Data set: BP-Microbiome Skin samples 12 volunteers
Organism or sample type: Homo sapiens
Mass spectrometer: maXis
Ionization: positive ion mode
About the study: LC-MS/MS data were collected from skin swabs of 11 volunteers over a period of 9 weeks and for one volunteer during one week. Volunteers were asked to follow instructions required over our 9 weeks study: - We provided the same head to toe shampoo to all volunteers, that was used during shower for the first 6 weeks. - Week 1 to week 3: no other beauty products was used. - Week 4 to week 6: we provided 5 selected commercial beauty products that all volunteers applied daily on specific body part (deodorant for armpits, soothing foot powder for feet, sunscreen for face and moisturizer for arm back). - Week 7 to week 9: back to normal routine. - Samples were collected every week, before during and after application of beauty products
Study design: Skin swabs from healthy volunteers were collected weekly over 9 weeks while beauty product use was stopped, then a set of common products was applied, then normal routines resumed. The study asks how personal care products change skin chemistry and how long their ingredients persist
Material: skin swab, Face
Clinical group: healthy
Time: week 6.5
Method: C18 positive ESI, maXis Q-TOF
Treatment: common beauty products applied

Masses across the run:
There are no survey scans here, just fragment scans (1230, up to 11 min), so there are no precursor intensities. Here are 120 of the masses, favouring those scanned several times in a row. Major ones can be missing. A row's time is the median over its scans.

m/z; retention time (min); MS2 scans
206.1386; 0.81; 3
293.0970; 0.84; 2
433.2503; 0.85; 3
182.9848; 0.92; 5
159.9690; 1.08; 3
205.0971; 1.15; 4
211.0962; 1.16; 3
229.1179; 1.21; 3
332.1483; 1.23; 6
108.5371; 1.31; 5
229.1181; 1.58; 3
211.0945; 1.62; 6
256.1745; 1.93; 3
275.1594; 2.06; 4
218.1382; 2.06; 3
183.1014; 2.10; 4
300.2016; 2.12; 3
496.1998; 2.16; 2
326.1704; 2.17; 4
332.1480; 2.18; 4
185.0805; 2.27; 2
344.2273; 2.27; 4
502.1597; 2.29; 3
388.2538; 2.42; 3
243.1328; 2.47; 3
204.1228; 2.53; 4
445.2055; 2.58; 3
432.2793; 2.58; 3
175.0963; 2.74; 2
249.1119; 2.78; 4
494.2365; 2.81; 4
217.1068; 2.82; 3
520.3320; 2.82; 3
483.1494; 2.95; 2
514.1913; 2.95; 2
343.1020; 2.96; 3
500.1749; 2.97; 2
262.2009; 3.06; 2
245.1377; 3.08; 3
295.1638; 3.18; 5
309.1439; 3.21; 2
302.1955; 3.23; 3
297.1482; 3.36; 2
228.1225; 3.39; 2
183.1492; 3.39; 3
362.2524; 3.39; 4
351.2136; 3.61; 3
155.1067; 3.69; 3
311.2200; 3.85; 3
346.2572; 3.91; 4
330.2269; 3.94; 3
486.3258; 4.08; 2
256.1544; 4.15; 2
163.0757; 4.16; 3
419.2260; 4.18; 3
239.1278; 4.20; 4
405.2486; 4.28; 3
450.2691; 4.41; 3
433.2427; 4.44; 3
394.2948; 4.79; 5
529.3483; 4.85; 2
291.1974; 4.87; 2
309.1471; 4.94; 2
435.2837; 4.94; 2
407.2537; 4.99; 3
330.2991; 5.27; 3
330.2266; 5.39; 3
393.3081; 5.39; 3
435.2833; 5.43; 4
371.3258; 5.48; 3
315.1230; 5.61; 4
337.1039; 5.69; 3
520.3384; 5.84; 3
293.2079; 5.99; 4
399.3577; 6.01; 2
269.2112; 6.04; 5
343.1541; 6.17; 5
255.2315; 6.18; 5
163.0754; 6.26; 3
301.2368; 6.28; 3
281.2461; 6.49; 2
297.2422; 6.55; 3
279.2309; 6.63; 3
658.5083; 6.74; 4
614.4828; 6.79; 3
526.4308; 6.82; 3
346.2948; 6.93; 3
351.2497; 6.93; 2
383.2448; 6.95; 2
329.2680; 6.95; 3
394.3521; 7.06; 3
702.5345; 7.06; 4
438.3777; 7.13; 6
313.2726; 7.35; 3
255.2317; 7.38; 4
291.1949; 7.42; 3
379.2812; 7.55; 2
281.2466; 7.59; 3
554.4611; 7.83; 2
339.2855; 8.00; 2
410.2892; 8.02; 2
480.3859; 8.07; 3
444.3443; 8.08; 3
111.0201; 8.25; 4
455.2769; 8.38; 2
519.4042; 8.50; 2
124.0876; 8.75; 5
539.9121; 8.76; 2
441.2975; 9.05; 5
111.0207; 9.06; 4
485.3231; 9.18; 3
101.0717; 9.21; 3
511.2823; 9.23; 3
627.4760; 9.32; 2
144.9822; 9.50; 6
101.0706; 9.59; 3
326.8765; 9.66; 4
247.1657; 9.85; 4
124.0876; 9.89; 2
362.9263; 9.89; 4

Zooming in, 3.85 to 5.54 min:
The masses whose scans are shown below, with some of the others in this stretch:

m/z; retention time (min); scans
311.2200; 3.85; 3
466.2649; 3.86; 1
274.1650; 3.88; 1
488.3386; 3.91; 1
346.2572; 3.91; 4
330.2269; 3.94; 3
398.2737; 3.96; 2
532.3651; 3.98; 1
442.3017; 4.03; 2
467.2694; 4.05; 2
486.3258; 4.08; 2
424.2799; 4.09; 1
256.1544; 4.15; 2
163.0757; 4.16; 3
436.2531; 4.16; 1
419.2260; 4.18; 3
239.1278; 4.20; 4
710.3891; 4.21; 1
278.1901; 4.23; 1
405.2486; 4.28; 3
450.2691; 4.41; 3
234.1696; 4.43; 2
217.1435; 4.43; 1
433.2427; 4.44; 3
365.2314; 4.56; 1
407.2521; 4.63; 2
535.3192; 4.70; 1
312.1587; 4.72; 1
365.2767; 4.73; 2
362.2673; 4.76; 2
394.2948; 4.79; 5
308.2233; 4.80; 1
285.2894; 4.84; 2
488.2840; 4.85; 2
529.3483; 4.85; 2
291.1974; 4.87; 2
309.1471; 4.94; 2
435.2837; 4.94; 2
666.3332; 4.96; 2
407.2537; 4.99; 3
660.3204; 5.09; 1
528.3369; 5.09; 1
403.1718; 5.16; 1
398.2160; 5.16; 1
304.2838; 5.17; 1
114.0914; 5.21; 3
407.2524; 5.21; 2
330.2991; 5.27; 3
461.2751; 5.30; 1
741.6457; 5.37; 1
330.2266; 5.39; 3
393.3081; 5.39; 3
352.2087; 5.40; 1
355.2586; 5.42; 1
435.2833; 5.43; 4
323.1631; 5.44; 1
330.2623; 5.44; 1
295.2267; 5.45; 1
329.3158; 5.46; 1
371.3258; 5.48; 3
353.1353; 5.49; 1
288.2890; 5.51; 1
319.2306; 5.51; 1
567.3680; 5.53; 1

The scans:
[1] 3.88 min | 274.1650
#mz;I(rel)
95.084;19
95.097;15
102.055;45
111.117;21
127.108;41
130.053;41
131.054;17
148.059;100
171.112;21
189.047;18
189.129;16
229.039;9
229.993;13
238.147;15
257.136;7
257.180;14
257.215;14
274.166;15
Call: Likely Glu-C8:0, CCCCCCCC(=O)NC(CCC(=O)O)C(=O)O or a close isomer (C13H23NO5, [M+H]+).

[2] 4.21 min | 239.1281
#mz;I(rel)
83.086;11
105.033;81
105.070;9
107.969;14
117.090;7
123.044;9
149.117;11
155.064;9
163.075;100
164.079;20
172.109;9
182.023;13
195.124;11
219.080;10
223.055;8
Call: Likely formula C13H18O4 ([M+H]+, ion C13H19O4+).
Peak formulas, by exact mass:
  83.086 C6H11+
  105.033 C7H5O+
  105.070 C8H9+
  117.090 C6H13O2+
  123.044 C7H7O2+
  163.075 C10H11O2+ (loss of C3H8O2)

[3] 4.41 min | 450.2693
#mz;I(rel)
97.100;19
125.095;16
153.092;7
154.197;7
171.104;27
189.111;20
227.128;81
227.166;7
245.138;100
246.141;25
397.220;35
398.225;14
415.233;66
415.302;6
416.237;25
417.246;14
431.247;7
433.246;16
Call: Ion formula C21H40NO9+; adduct and structure open. Class: Glycerolipids.
Peak formulas, by exact mass:
  97.100 C7H13+
  125.095 C8H13O+
  153.092 C9H13O2+
  189.111 C9H17O4+
  227.128 C12H19O4+
  245.138 C12H21O5+
  397.220 C21H33O7+ (loss of 2 H2O + NH3)
  415.233 C21H35O8+ (loss of H2O + NH3)
  433.246 C21H37O9+ (loss of NH3)

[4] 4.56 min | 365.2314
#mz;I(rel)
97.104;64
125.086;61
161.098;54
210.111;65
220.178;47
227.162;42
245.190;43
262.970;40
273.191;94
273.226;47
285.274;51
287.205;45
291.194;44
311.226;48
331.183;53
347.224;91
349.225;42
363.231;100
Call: Best ion formula, uncertain: C19H34NaO5+. Another ion of the same compound would help confirm this. Some main peaks are unassigned, so the spectrum may be mixed.

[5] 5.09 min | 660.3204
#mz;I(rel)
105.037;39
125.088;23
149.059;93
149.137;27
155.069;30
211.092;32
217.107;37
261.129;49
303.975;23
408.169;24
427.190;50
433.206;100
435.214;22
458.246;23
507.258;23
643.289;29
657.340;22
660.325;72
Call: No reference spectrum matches. Formula: undetermined. Mass differences fit NH3 to 643.289.

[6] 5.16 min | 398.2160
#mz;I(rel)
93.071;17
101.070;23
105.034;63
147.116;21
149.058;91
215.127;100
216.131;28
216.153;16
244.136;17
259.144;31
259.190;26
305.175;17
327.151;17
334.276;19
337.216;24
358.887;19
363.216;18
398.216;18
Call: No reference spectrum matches. Formula: undetermined. Small ions: 101.070 C4H9N2O+, 93.071 C7H9+.

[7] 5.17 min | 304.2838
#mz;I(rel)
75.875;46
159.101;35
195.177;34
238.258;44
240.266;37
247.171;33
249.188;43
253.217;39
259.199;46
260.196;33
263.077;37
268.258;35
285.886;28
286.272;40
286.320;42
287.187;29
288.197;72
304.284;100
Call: Best ion formula, uncertain: C17H38NO3+. This scan alone may not settle the call. Some main peaks are unassigned, so the spectrum may be mixed.

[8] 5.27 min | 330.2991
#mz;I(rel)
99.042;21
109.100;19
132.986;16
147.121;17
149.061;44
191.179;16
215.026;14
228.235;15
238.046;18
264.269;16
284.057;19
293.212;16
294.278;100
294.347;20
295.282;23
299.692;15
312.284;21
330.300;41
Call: Best ion formula, uncertain: C19H40NO3+. Some main peaks are unassigned, so the spectrum may be mixed.

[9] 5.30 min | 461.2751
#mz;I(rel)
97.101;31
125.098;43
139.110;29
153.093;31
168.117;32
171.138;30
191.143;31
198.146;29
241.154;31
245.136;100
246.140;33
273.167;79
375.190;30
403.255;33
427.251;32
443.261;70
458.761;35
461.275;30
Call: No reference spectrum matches. Formula: undetermined. Mass differences fit H2O to 443.261. Small ions: 97.101 C7H13+.

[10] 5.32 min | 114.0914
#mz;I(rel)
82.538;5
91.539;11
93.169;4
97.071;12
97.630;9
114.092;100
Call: Best ion formula, uncertain: C6H12NO+. This scan alone may not settle the call.

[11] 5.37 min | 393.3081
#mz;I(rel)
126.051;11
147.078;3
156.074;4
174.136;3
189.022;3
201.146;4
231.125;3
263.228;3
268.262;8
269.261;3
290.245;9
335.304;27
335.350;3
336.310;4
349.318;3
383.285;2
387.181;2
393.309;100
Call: Best ion formula, uncertain: C21H42N2NaO3+. Another ion of the same compound would help confirm this.
Peak formulas, by exact mass:
  126.051 C4H9NNaO2+
  268.262 C17H34NO+
  349.318 C20H42N2NaO+ (loss of CO2)
  393.309 C21H42N2NaO3+ precursor

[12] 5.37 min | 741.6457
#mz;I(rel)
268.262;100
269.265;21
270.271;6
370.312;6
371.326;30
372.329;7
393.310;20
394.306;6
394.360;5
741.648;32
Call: Best ion formula, uncertain: C42H85N4O6+.
Peak formulas, by exact mass:
  268.262 C17H34NO+
  370.312 C25H40NO+
  371.326 C21H43N2O3+
  394.306 C22H40N3O3+
  741.648 C42H85N4O6+ precursor

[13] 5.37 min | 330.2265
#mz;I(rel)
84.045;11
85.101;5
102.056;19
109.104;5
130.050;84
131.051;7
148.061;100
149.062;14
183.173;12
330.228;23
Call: Likely glutamate dodecanoic acid, CCCCCCCCCCCC(=O)NC(CCC(=O)O)C(=O)O or a close isomer (C17H31NO5, [M+H]+).
Peak formulas, by exact mass:
  84.045 C4H6NO+
  85.101 C6H13+
  102.056 C4H8NO2+
  130.050 C5H8NO3+
  148.061 C5H10NO4+
  183.173 C12H23O+
  330.228 C17H32NO5+ precursor

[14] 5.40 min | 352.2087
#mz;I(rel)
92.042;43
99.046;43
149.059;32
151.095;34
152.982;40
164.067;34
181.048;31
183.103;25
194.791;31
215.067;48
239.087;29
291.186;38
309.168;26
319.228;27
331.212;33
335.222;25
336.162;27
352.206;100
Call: Elutes with scan 13, and the two masses fit one molecule, C17H31NO5, as [M+H]+ there and [M+Na]+ here. The ion is then C17H31NNaO5+.

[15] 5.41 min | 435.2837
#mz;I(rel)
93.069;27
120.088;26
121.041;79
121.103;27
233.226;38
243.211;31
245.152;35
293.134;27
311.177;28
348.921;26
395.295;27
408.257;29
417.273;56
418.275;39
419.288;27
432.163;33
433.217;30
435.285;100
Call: Best ion formula, uncertain: C24H39N2O5+. This scan alone may not settle the call. Some main peaks are unassigned, so the spectrum may be mixed.

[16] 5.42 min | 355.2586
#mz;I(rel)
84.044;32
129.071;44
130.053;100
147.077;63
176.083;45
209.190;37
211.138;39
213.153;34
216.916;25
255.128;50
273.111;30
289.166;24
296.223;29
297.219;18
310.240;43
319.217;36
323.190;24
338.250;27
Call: Probably FA 14:1 amide of glutamine, C19H34N2O4, as [M+H]+. This scan alone may not settle the call.
Peak formulas, by exact mass:
  84.044 C4H6NO+
  129.071 C10H9+
  147.077 C5H11N2O3+
  209.190 C14H25O+
  296.223 C17H30NO3+ (loss of C2H5NO)
  297.219 C16H29N2O3+ (loss of C3H6O)
  310.240 C18H32NO3+ (loss of CH3NO)

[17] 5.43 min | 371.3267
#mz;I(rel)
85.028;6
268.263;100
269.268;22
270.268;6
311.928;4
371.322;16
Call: Best ion formula, uncertain: C21H43N2O3+.
Peak formulas, by exact mass:
  85.028 C4H5O2+
  268.263 C17H34NO+
  371.322 C21H43N2O3+ precursor

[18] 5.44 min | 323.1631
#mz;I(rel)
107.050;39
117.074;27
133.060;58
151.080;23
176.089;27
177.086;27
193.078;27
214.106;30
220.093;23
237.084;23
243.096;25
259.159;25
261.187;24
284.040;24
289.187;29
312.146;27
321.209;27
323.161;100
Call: Best ion formula, uncertain: C21H23O3+. This scan alone may not settle the call. Some main peaks are unassigned, so the spectrum may be mixed.

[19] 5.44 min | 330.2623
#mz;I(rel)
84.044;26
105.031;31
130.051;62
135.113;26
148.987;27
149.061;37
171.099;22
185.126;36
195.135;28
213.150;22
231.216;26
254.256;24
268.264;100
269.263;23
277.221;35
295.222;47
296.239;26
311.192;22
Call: Best ion formula, uncertain: C18H36NO4+. Some main peaks are unassigned, so the spectrum may be mixed.

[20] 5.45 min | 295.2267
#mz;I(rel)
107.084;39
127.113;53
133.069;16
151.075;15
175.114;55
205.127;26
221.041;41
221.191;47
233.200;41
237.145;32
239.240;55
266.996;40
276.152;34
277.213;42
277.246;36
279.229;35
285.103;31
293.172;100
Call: Best ion formula, uncertain: C18H31O3+. This scan alone may not settle the call. Some main peaks are unassigned, so the spectrum may be mixed.

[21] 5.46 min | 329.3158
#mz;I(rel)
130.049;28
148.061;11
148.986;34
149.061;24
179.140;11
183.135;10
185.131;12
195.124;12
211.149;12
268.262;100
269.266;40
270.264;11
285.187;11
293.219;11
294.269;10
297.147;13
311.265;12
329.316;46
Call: Best ion formula, uncertain: C19H41N2O2+. This scan alone may not settle the call. Some main peaks are unassigned, so the spectrum may be mixed.

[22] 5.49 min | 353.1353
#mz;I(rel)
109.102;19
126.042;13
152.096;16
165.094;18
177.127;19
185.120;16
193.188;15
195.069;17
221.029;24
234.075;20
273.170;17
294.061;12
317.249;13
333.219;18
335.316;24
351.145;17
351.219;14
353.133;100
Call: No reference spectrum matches. Formula: undetermined. Mass differences fit C3H9N to 294.061, HPO3 to 273.170. Small ions: 109.102 C8H13+.

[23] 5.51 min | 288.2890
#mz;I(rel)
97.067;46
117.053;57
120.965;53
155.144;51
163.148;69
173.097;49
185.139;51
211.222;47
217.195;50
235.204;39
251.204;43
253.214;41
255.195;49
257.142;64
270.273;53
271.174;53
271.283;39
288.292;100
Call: Ion formula C17H38NO2+; adduct and structure open. This scan alone may not settle the call. Some main peaks are unassigned, so the spectrum may be mixed.

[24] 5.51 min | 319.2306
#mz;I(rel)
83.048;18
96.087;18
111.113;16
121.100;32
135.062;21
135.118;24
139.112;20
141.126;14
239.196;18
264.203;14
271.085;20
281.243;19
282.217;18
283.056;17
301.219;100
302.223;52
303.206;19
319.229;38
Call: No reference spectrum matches. Formula: undetermined. Mass differences fit H2O to 301.219. Small ions: 135.118 C10H15+.

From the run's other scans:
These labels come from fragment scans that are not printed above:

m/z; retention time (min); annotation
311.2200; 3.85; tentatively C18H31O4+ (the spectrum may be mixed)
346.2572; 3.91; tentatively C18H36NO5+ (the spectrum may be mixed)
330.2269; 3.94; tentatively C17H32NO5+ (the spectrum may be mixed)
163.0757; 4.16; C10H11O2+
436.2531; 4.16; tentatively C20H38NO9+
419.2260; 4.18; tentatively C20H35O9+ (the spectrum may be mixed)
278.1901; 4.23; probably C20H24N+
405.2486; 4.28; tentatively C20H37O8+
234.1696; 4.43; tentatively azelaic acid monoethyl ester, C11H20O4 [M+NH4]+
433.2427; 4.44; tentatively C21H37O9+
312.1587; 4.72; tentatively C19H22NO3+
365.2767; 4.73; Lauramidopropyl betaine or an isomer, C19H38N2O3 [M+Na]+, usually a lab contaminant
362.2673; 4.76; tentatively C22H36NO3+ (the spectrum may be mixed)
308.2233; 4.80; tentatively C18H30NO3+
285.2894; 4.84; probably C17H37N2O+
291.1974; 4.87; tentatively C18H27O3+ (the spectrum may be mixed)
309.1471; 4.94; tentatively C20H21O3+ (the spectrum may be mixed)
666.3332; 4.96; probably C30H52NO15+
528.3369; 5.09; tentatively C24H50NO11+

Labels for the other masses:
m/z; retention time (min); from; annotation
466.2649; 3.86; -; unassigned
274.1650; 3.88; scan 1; likely Glu-C8:0 or an isomer, C13H23NO5 [M+H]+
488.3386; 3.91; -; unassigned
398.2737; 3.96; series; likely a PEG-type polymer or detergent, one of a series 44.026 Da apart in neutral mass
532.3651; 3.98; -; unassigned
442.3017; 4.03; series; likely a PEG-type polymer or detergent, one of a series 44.026 Da apart in neutral mass
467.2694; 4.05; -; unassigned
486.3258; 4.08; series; likely a PEG-type polymer or detergent, one of a series 44.026 Da apart in neutral mass
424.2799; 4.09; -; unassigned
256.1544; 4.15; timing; probably [M+NH4]+ of the molecule that gives 239.1278 (C13H18O4)
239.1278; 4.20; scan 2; probably C13H18O4 [M+H]+
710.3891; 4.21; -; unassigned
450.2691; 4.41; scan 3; C21H40NO9+
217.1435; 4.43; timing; probably [M+H]+ of the molecule that gives 234.1696 (tentatively azelaic acid monoethyl ester)
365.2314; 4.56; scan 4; tentatively C19H34NaO5+ (the spectrum may be mixed)
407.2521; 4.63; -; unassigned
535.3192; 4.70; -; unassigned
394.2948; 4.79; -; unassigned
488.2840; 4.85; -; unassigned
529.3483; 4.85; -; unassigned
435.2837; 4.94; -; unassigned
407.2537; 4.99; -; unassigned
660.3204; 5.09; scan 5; unassigned
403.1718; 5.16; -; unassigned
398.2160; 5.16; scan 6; unassigned
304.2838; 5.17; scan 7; tentatively C17H38NO3+ (the spectrum may be mixed)
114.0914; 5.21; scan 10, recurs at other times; tentatively C6H12NO+ (perhaps background, or a peak's tail)
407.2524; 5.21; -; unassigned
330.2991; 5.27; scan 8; tentatively C19H40NO3+ (the spectrum may be mixed)
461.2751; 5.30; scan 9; unassigned
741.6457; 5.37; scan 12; tentatively C42H85N4O6+
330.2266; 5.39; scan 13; likely glutamate dodecanoic acid or an isomer, C17H31NO5 [M+H]+
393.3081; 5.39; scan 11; tentatively C21H42N2NaO3+
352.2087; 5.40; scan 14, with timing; probably [M+Na]+ of the molecule that gives 330.2266 (likely glutamate dodecanoic acid or an isomer)
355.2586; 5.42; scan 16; likely FA 14:1 amide of glutamine, C19H34N2O4 [M+H]+
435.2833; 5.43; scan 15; tentatively C24H39N2O5+ (the spectrum may be mixed)
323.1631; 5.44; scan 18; tentatively C21H23O3+ (the spectrum may be mixed)
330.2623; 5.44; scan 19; tentatively C18H36NO4+ (the spectrum may be mixed)
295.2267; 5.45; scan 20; tentatively C18H31O3+ (the spectrum may be mixed)
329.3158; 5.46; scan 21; tentatively C19H41N2O2+ (the spectrum may be mixed)
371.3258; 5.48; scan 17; tentatively C21H43N2O3+
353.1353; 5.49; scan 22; unassigned
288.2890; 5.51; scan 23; probably C17H38NO2+ (the spectrum may be mixed)
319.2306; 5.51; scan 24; unassigned
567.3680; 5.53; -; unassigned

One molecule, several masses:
- At 4.20 min, 2 masses probably come from one molecule, C13H18O4: 239.1278 [M+H]+ and 256.1544 [M+NH4]+.
- At 4.43 min, 2 masses probably come from one molecule, tentatively azelaic acid monoethyl ester (C11H20O4): 234.1696 [M+NH4]+ and 217.1435 [M+H]+.
- At 5.39 min, 2 masses probably come from one molecule, likely glutamate dodecanoic acid or an isomer (C17H31NO5): 330.2266 [M+H]+ and 352.2087 [M+Na]+.